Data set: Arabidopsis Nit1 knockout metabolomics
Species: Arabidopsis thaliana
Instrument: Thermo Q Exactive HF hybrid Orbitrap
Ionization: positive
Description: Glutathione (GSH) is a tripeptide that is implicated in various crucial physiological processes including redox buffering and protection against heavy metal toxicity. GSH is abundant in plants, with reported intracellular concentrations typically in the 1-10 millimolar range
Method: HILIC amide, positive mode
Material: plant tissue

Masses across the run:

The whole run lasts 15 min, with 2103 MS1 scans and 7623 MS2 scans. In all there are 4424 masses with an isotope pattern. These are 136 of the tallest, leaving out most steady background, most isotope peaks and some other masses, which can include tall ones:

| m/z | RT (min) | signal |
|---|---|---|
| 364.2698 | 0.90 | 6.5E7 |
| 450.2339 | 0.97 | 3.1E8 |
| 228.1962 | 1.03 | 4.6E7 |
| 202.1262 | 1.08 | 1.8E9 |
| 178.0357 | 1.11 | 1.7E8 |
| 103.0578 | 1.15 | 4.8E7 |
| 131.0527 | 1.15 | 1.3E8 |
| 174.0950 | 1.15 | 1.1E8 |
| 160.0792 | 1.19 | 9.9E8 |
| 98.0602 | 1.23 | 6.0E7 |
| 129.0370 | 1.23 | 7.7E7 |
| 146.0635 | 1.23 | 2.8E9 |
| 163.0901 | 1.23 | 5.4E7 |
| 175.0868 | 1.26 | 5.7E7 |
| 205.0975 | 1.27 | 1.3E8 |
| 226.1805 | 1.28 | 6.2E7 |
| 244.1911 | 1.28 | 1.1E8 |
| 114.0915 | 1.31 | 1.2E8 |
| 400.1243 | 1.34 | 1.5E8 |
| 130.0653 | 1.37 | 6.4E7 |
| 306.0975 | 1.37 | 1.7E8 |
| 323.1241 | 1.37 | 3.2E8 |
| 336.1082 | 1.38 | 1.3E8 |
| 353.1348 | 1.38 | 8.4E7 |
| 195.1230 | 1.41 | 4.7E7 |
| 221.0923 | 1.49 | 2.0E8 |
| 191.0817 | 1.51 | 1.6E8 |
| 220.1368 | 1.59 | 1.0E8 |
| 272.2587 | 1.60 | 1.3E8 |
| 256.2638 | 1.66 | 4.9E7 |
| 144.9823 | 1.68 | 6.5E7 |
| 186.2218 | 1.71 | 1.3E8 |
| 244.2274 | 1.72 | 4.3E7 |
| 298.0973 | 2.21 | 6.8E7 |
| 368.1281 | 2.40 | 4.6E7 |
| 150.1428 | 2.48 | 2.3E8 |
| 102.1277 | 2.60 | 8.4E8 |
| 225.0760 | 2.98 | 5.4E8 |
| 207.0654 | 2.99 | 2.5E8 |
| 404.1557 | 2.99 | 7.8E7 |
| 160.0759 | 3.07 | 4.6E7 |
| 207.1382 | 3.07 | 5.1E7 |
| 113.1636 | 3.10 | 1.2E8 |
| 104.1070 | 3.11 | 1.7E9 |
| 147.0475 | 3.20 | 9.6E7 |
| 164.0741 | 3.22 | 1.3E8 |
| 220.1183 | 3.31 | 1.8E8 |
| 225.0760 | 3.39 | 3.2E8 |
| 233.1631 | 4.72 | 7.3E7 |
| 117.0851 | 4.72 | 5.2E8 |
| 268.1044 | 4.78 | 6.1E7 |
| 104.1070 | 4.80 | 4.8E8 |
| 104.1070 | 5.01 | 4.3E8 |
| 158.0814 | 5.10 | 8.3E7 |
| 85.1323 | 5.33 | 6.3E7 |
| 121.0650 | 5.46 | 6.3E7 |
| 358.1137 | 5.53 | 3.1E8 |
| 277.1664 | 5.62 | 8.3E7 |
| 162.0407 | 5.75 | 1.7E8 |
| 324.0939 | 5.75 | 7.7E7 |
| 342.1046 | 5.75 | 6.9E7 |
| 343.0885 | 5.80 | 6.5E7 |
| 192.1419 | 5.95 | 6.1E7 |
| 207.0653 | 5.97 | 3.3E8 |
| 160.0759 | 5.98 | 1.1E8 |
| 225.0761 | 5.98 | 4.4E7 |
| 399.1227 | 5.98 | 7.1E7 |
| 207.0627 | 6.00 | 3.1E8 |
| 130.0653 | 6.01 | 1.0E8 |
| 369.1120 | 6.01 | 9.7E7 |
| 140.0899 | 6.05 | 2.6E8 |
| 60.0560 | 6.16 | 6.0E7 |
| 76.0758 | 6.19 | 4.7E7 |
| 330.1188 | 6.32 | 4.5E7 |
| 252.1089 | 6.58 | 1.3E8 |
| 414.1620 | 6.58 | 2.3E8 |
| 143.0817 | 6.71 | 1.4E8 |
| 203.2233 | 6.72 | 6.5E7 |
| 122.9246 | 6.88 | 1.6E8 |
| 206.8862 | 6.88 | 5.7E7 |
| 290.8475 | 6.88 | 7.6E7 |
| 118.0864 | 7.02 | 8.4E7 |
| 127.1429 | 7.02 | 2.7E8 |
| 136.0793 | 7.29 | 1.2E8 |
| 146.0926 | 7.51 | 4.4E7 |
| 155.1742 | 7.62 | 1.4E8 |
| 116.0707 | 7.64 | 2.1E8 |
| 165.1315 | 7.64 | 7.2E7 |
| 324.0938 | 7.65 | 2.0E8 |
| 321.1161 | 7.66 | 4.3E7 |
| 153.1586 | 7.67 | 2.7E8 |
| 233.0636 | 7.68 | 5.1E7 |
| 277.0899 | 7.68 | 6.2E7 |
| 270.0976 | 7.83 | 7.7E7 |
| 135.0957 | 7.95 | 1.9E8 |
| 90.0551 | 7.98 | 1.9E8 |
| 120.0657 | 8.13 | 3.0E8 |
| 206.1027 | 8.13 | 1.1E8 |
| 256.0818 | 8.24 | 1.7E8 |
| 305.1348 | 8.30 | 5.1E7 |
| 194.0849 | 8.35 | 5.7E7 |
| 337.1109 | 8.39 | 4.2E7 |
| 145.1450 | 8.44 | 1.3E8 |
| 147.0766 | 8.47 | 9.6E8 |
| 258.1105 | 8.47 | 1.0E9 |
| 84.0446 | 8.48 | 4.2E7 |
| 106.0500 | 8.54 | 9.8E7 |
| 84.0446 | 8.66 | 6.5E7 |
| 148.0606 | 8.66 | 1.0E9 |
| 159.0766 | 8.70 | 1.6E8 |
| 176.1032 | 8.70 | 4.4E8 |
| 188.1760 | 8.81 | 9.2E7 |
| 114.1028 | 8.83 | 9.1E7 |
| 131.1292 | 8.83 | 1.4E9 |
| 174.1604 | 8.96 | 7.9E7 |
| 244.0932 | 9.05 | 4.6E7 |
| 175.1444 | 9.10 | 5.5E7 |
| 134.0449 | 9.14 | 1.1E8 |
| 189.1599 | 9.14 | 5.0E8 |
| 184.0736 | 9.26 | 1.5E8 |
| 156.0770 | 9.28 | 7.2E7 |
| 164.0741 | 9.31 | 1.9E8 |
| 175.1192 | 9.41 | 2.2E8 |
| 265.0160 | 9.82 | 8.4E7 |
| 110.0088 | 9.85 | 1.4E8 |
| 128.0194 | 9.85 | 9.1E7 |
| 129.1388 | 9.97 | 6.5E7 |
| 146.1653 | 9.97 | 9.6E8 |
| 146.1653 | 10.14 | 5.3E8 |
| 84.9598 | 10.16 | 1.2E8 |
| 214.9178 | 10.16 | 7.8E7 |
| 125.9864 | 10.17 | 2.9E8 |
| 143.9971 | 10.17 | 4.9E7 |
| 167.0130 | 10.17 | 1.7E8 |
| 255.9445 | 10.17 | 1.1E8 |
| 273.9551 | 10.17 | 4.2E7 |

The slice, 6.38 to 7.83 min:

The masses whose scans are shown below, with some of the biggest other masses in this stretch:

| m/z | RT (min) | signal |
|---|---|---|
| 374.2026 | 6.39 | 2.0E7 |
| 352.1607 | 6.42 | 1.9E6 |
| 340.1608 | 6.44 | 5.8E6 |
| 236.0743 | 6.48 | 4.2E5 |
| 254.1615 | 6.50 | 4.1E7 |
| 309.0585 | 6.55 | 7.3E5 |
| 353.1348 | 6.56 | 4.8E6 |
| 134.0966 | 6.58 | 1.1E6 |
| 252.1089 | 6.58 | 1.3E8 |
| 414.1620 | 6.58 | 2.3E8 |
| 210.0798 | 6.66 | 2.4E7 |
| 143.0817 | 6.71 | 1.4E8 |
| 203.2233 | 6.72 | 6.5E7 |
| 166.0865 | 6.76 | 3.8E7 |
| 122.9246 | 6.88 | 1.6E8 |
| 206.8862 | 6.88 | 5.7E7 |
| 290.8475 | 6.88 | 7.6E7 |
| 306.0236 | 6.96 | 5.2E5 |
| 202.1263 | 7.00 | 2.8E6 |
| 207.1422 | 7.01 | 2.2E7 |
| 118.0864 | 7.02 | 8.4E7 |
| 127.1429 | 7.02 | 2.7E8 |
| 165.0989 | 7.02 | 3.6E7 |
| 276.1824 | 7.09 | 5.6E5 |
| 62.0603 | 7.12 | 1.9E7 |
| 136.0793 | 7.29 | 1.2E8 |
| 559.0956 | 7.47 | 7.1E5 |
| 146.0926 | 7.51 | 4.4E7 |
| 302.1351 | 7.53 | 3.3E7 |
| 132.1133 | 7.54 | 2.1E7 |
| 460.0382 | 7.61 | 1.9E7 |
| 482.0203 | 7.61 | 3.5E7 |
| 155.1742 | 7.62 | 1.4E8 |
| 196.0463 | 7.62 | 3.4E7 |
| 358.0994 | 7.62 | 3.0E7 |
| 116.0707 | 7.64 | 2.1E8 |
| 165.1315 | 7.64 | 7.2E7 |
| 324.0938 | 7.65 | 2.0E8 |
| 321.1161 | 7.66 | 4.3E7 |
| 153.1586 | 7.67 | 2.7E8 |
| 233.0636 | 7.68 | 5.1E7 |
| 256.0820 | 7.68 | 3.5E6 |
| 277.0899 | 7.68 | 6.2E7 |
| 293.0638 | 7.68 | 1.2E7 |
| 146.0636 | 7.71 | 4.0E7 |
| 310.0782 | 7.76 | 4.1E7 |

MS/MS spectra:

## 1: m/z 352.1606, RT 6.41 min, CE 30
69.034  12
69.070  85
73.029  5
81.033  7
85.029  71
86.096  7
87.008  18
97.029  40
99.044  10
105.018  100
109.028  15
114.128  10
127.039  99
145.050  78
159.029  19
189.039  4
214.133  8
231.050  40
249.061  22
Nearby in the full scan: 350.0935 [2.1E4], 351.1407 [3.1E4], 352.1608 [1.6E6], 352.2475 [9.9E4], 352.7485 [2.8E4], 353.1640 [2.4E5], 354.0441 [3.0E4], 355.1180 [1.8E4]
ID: Ion C14H26NO9+, likely [M+NH4]+ of C14H22O9; structure open. Confidence 0.99.
Structure candidates for C14H22O9 [M+NH4]+, most likely first: CC(C)=CCOC1OC(COC(=O)CC(=O)O)C(O)C(O)C1O (in silico) 0.10 | C=CC(C)(C)OC1OC(COC(=O)CC(=O)O)C(O)C(O)C1O (in silico) 0.04 | not listed 0.86
Assigned peaks: 69.034 C4H5O+ | 69.070 C5H9+ | 73.029 C3H5O2+ | 81.033 C5H5O+ | 85.029 C4H5O2+ | 87.008 C3H3O3+ | 97.029 C5H5O2+ | 99.044 C5H7O2+ | 105.018 C3H5O4+ | 109.028 C6H5O2+ | 127.039 C6H7O3+ | 145.050 C6H9O4+ | 159.029 C6H7O5+ | 189.039 C7H9O6+ | 249.061 C9H13O8+

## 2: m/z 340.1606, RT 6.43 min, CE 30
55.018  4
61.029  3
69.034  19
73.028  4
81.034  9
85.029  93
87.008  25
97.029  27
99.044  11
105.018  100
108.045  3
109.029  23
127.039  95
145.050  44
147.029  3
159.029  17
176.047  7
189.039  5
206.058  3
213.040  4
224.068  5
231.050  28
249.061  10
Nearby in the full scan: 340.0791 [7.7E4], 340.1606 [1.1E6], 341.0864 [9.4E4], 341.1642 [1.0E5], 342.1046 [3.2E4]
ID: Ion C13H26NO9+, likely [M+NH4]+ of C13H22O9; structure open. Confidence 0.99.
Structure candidates for C13H22O9 [M+NH4]+, most likely first: CCCCOC1OC(COC(=O)CC(=O)O)C(O)C(O)C1O (in silico) 0.11 | CC(C)COC1OC(COC(=O)CC(=O)O)C(O)C(O)C1O (in silico) 0.03 | not listed 0.86
Assigned peaks: 69.034 C4H5O+ | 73.028 C3H5O2+ | 81.034 C5H5O+ | 85.029 C4H5O2+ | 87.008 C3H3O3+ | 97.029 C5H5O2+ | 99.044 C5H7O2+ | 105.018 C3H5O4+ | 109.029 C6H5O2+ | 127.039 C6H7O3+ | 145.050 C6H9O4+ | 159.029 C6H7O5+

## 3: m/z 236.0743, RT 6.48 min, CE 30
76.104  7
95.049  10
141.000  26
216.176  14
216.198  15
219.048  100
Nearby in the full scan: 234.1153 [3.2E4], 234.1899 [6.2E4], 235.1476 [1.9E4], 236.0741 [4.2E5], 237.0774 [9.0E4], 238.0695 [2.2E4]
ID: Best structure, with high confidence: Diphenylsulfone, O=S(=O)(c1ccccc1)c1ccccc1 (C12H10O2S, [M+NH4]+). Confidence 0.94. Likely class: Benzene and substituted derivatives.
Structure candidates for C12H10O2S [M+NH4]+, most likely first: Diphenylsulfone, O=S(=O)(c1ccccc1)c1ccccc1 0.94 | not listed 0.06
Assigned peaks: 95.049 C6H7O+ | 141.000 C6H5O2S+ (loss of C6H9N) | 219.048 C12H11O2S+ (loss of NH3)

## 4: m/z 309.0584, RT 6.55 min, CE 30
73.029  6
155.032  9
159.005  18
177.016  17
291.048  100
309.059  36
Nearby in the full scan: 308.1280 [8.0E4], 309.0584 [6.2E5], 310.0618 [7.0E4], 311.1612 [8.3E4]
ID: Tentatively 2,3-dihydroxybenzoic acid, O=C(O)c1cccc(OC2OCC(O)C(O)C2O)c1O or a related isomer (C12H14O8, [M+Na]+). Confidence 0.58.
Structure candidates for C12H14O8 [M+Na]+, most likely first: 2,3-dihydroxybenzoic acid, O=C(O)c1cccc(OC2OCC(O)C(O)C2O)c1O 0.08 | O=C(O)c1c(O)cccc1OC1OCC(O)C(O)C1O (in silico) 0.05 | O=C(O)c1ccc(OC2OCC(O)C(O)C2O)cc1O (in silico) 0.04 | not listed 0.83
Assigned peaks: 73.029 C3H5O2+ | 155.032 C5H8NaO4+ | 159.005 C7H4NaO3+ | 177.016 C7H6NaO4+ | 291.048 C12H12NaO7+ (loss of H2O) | 309.059 C12H14NaO8+ precursor

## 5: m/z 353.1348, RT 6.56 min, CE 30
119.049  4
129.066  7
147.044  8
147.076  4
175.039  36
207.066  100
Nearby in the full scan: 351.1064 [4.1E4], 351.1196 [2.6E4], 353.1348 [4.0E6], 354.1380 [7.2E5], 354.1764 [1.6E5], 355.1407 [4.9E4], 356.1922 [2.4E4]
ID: Ion C16H21N2O7+, likely [M+H]+ of C16H20N2O7; structure open. Confidence 1.00. Likely class: Carboxylic acids and derivatives.
Structure candidates for C16H20N2O7 [M+H]+, most likely first: COc1cc(C=CC(=O)NC(CCC(N)=O)C(=O)O)cc(OC)c1O (in silico) 0.22 | not listed 0.78
Assigned peaks: 119.049 C8H7O+ | 129.066 C5H9N2O2+ | 147.044 C9H7O2+ | 175.039 C10H7O3+ | 207.066 C11H11O4+

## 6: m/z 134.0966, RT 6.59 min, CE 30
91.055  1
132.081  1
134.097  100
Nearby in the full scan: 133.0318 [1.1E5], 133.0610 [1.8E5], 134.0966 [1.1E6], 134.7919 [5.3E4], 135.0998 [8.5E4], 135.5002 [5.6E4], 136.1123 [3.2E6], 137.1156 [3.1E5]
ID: Composition C9H12N+; not identified further. This scan alone may not settle the call.

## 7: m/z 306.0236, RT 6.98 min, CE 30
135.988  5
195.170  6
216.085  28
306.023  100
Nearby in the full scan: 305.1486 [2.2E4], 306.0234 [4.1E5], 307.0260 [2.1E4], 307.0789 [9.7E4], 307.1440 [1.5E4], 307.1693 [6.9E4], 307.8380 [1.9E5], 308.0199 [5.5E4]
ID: Composition C9H17KNO4S2+; not identified further. Another ion of the same compound would help confirm this.

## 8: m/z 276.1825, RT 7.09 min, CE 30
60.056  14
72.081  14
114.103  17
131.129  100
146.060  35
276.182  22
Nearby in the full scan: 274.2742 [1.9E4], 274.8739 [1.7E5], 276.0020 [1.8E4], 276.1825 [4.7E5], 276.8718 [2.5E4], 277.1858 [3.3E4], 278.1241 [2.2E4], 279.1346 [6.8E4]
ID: Ion C14H22N5O+, likely [M+H]+ of C14H21N5O; structure open. Confidence 0.82.
Assigned peaks: 72.081 C4H10N+ | 114.103 C5H12N3+ | 131.129 C5H15N4+ | 146.060 C9H8NO+ | 276.182 C14H22N5O+ precursor

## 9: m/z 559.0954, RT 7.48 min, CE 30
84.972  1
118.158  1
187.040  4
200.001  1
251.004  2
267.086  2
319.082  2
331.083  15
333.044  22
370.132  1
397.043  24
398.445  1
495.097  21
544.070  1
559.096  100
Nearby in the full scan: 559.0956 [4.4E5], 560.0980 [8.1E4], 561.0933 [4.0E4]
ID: Mass differences fit C6H10O5 to 397.043. Tentative formulas, best first: C18H24N4NaO13S+, score 0.14. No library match.

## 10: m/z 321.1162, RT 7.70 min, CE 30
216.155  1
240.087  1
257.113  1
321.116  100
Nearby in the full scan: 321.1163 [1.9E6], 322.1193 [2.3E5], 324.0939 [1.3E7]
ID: Composition C11H22NaO9+; not identified further. Another ion of the same compound would help confirm this.

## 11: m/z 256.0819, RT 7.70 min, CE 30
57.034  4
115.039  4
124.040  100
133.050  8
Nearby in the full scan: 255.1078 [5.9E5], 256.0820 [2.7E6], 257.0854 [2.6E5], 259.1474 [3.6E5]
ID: Likely ribosylnicotinic acid, O=C([O-])c1ccc[n+](C2OC(CO)C(O)C2O)c1 (C11H14NO6, [M]+). Confidence 0.83. Likely class: Organooxygen compounds.
Structure candidates for C11H13NO6 [M]+, most likely first: ribosylnicotinic acid, O=C([O-])c1ccc[n+](C2OC(CO)C(O)C2O)c1 0.83 | not listed 0.17
Assigned peaks: 57.034 C3H5O+ | 124.040 C6H6NO2+ | 133.050 C5H9O4+

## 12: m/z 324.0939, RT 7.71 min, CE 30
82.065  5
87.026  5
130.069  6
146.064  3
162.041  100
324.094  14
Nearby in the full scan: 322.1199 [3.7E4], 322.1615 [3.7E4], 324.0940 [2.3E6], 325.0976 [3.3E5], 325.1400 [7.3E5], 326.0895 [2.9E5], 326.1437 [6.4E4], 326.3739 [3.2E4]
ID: Best ion formula, uncertain: C12H22NO5S2+. Confidence 0.84.
Assigned peaks: 82.065 C5H8N+ | 87.026 C4H7S+ | 130.069 C6H12NS+ | 162.041 C6H12NS2+ | 324.094 C12H22NO5S2+ precursor

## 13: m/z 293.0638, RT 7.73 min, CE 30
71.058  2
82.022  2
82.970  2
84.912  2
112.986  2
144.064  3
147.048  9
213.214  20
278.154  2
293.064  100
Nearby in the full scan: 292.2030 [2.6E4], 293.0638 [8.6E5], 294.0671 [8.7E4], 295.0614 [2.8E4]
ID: Best ion formula, uncertain: C9H18KO8+. Another ion of the same compound would help confirm this.

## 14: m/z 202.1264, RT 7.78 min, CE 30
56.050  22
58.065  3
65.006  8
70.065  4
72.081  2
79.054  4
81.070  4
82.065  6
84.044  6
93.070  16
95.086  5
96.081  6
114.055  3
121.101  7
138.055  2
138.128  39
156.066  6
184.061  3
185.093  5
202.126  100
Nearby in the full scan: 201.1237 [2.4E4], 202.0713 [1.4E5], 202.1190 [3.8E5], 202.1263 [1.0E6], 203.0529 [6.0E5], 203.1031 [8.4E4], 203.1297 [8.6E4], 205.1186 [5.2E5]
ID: Likely 9-methanesulfinylnonanenitrile, C[S+]([O-])CCCCCCCCC#N (C10H19NOS, [M+H]+). Confidence 0.75. Likely class: Sulfoxides.
Structure candidates for C10H19NOS [M+H]+, most likely first: 9-methanesulfinylnonanenitrile, C[S+]([O-])CCCCCCCCC#N 0.75 | not listed 0.25
Assigned peaks: 56.050 C3H6N+ | 58.065 C3H8N+ | 65.006 CH5OS+ | 70.065 C4H8N+ | 72.081 C4H10N+ | 79.054 C6H7+ | 81.070 C6H9+ | 82.065 C5H8N+ | 84.044 C4H6NO+ | 93.070 C7H9+ | 95.086 C7H11+ | 96.081 C6H10N+ | 121.101 C9H13+ | 138.128 C9H16N+ (loss of CH4OS) | 202.126 C10H20NOS+ precursor

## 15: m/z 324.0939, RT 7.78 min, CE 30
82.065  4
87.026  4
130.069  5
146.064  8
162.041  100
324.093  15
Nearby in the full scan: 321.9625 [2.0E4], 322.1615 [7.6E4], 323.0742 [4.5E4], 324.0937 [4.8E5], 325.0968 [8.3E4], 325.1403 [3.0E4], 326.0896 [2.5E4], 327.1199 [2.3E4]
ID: Best ion formula, uncertain: C12H22NO5S2+. Confidence 0.84.
Assigned peaks: 87.026 C4H7S+ | 130.069 C6H12NS+ | 146.064 C6H12NOS+ | 162.041 C6H12NS2+ | 324.093 C12H22NO5S2+ precursor

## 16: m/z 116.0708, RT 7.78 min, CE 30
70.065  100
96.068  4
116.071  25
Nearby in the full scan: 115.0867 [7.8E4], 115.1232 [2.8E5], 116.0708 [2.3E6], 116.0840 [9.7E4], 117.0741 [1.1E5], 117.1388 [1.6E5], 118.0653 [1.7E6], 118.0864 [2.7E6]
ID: Ion C5H10NO2+, likely [M+H]+ of C5H9NO2; structure open. Confidence 0.78. Likely class: Carboxylic acids and derivatives.
Structure candidates for C5H9NO2 [M+H]+, most likely first: Proline, O=C(O)C1CCCN1 0.36 | not listed 0.64
Assigned peaks: 70.065 C4H8N+ (loss of CH2O2) | 116.071 C5H10NO2+ precursor

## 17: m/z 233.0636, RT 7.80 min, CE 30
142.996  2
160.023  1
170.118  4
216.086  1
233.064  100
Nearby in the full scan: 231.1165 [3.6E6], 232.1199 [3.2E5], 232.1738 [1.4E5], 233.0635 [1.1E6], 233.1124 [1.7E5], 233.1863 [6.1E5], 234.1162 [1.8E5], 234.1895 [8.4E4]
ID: Composition C7H14NaO7+; not identified further. This scan alone may not settle the call.

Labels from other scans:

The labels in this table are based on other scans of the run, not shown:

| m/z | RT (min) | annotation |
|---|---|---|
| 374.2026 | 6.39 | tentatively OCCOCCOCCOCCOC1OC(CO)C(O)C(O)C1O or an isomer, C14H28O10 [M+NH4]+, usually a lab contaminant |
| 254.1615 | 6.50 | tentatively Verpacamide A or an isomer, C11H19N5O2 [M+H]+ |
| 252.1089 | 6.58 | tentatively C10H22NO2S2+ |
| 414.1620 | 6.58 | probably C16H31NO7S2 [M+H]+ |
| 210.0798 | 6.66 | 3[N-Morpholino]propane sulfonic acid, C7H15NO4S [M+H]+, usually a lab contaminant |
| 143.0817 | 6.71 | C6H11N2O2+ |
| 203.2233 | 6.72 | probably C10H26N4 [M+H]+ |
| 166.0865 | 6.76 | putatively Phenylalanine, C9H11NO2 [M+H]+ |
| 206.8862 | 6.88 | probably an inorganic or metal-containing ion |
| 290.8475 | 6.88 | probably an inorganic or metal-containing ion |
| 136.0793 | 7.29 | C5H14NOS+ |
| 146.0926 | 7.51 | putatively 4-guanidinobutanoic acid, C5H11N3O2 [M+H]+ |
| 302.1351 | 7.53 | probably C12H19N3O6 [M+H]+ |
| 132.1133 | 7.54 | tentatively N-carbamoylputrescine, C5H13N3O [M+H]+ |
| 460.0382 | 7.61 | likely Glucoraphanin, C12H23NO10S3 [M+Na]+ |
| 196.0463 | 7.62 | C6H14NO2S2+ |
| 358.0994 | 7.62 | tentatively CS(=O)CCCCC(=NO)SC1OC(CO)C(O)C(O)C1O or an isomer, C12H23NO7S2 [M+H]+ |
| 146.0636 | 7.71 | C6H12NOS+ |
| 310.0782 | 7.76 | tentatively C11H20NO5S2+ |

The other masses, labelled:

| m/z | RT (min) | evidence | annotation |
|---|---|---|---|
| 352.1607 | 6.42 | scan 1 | probably C14H22O9 [M+NH4]+ |
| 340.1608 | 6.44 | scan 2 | probably C13H22O9 [M+NH4]+ |
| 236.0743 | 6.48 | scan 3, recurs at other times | Diphenylsulfone, C12H10O2S [M+NH4]+, usually a lab contaminant (perhaps background, or a peak's tail) |
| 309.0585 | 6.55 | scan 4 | tentatively 2,3-dihydroxybenzoic acid or an isomer, C12H14O8 [M+Na]+ |
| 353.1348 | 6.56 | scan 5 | probably C16H20N2O7 [M+H]+ |
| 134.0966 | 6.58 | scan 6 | probably C9H12N+ |
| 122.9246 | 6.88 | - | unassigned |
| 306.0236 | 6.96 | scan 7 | probably C9H17KNO4S2+ |
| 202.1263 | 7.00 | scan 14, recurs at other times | likely 9-methanesulfinylnonanenitrile, C10H19NOS [M+H]+ (perhaps background, or a peak's tail) |
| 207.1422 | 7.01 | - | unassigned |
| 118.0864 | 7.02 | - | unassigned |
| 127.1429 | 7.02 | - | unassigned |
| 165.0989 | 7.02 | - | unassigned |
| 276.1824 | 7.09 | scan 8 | probably C14H21N5O [M+H]+ |
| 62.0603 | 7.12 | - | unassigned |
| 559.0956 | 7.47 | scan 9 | unassigned |
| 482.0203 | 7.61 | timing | probably [M+2Na-H]+ of the molecule that gives 460.0382 (likely Glucoraphanin) |
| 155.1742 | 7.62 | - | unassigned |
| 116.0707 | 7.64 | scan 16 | probably C5H9NO2 [M+H]+ |
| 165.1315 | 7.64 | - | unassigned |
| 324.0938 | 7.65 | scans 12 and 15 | tentatively C12H22NO5S2+ |
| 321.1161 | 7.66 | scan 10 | probably C11H22NaO9+ |
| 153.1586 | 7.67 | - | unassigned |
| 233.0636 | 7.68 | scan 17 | probably C7H14NaO7+ |
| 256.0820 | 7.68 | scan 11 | likely ribosylnicotinic acid, C11H14NO6 [M]+ |
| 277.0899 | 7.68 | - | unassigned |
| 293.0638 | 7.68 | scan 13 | tentatively C9H18KO8+ |

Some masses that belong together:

- At 7.61 min, 2 masses probably come from one molecule, likely Glucoraphanin (C12H23NO10S3): 460.0382 [M+Na]+ and 482.0203 [M+2Na-H]+.